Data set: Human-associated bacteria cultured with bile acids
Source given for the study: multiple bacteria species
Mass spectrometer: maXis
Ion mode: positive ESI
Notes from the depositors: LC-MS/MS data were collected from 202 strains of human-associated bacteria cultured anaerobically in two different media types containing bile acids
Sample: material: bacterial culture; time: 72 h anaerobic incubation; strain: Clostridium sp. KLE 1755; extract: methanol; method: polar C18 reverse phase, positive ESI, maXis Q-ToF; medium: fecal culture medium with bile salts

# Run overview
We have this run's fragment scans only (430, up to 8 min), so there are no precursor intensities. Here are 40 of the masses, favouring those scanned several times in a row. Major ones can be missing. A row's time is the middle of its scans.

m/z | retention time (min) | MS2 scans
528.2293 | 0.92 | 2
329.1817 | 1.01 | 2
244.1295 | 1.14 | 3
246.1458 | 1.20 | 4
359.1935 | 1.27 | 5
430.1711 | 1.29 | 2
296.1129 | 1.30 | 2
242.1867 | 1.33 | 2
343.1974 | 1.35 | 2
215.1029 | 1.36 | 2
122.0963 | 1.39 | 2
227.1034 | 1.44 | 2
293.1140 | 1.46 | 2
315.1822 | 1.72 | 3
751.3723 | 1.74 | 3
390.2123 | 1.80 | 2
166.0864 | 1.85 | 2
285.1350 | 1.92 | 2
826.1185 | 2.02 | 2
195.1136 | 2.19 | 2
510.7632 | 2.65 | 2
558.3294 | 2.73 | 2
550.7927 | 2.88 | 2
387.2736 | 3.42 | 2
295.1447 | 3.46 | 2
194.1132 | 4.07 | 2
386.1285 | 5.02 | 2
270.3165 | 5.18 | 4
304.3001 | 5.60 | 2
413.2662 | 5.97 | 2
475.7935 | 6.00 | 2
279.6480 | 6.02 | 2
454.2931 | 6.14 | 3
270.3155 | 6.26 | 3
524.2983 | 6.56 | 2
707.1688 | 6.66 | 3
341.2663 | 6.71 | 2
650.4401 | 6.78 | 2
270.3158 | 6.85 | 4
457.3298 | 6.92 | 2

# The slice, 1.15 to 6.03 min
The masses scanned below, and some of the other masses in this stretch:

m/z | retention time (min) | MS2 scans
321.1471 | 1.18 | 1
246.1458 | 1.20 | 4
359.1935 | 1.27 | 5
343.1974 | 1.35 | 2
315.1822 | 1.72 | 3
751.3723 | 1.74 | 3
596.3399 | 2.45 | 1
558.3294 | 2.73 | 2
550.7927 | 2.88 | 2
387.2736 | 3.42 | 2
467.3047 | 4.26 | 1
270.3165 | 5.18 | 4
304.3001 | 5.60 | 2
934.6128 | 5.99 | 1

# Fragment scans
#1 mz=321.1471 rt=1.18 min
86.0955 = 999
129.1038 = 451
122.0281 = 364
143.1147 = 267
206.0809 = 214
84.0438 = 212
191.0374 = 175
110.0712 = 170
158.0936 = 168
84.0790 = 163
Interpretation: By mass alone: 110.0712 C5H8N3+, 84.0438 C4H6NO+. Possible markers: 110.0712 (histidine immonium), 84.0438 (glutamate or glutamine fragment).

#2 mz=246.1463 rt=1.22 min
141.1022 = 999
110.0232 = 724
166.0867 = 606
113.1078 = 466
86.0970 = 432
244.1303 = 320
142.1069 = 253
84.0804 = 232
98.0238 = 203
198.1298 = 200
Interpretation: Ion C10H20N3O4+, likely [M+H]+ of C10H19N3O4; structure open. Likely class: Carboxylic acids and derivatives.
Peak formulas, by exact mass:
- 166.0867 = C9H12NO2+
- 141.1022 = C7H13N2O+
- 113.1078 = C6H13N2+
- 110.0232 = C5H4NO2+
- 98.0238 = C4H4NO2+
- 86.0970 = C5H12N+
- 84.0804 = C5H10N+
Chance of each structure for C10H19N3O4 [M+H]+:
- 0.41 Asn-Leu, CC(C)CC(NC(=O)C(N)CC(N)=O)C(=O)O
- 0.03 Asparaginyl-Isoleucine, CCC(C)C(NC(=O)C(N)CC(N)=O)C(=O)O
- 0.56 other

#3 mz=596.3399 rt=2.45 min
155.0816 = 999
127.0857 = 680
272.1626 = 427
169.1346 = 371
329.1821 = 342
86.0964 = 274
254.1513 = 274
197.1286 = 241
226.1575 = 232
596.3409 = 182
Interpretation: Best ion formula, uncertain: C27H46N7O8+.
Peak formulas, by exact mass:
- 596.3409 = C27H46N7O8+ precursor
- 329.1821 = C14H25N4O5+
- 272.1626 = C15H20N4O+•
- 197.1286 = C10H17N2O2+
- 155.0816 = C7H11N2O2+
- 127.0857 = C6H11N2O+
- 86.0964 = C5H12N+

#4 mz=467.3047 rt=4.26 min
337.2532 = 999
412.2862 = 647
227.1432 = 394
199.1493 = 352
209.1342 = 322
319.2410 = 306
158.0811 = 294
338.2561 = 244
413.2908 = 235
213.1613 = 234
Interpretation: By mass alone: 158.0811 C7H12NO3+.

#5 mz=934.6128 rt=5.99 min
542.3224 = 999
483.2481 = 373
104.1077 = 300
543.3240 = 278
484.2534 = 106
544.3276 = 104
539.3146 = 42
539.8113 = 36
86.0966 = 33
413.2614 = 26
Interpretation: Best ion formula, uncertain: C50H90NNaO11P+. This ion alone may not settle the call.
Peak formulas, by exact mass:
- 483.2481 = C23H41NaO7P+
- 104.1077 = C5H14NO+

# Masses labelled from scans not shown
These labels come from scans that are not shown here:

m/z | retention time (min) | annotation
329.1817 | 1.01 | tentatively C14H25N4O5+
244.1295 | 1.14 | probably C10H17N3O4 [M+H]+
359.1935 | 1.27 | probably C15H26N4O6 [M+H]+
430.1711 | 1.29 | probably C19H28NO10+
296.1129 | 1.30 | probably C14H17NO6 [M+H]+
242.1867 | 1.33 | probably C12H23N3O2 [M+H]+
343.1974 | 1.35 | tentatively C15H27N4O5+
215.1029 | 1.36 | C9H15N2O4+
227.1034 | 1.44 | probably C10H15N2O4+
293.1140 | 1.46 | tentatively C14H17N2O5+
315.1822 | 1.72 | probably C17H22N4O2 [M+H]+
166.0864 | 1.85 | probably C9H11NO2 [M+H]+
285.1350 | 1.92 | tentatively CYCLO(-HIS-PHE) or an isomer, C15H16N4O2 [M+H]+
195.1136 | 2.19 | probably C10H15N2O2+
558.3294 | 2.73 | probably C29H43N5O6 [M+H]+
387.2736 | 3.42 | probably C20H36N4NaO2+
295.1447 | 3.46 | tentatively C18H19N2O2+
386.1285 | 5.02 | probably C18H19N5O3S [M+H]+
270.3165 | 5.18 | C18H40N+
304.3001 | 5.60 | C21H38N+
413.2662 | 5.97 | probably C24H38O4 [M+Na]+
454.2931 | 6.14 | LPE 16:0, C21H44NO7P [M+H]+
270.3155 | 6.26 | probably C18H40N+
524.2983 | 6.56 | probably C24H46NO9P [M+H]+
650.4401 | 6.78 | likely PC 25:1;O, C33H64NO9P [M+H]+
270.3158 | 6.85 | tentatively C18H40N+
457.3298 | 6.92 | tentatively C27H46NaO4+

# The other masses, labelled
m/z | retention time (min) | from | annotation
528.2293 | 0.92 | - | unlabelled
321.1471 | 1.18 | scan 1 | unlabelled
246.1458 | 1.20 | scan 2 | probably C10H19N3O4 [M+H]+
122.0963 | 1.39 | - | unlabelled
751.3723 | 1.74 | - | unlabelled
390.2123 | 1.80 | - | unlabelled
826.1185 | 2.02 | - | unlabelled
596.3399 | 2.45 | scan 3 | tentatively C27H46N7O8+
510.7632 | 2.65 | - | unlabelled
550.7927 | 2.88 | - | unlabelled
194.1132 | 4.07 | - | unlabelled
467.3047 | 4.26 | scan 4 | unlabelled
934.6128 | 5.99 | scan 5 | tentatively C50H90NNaO11P+
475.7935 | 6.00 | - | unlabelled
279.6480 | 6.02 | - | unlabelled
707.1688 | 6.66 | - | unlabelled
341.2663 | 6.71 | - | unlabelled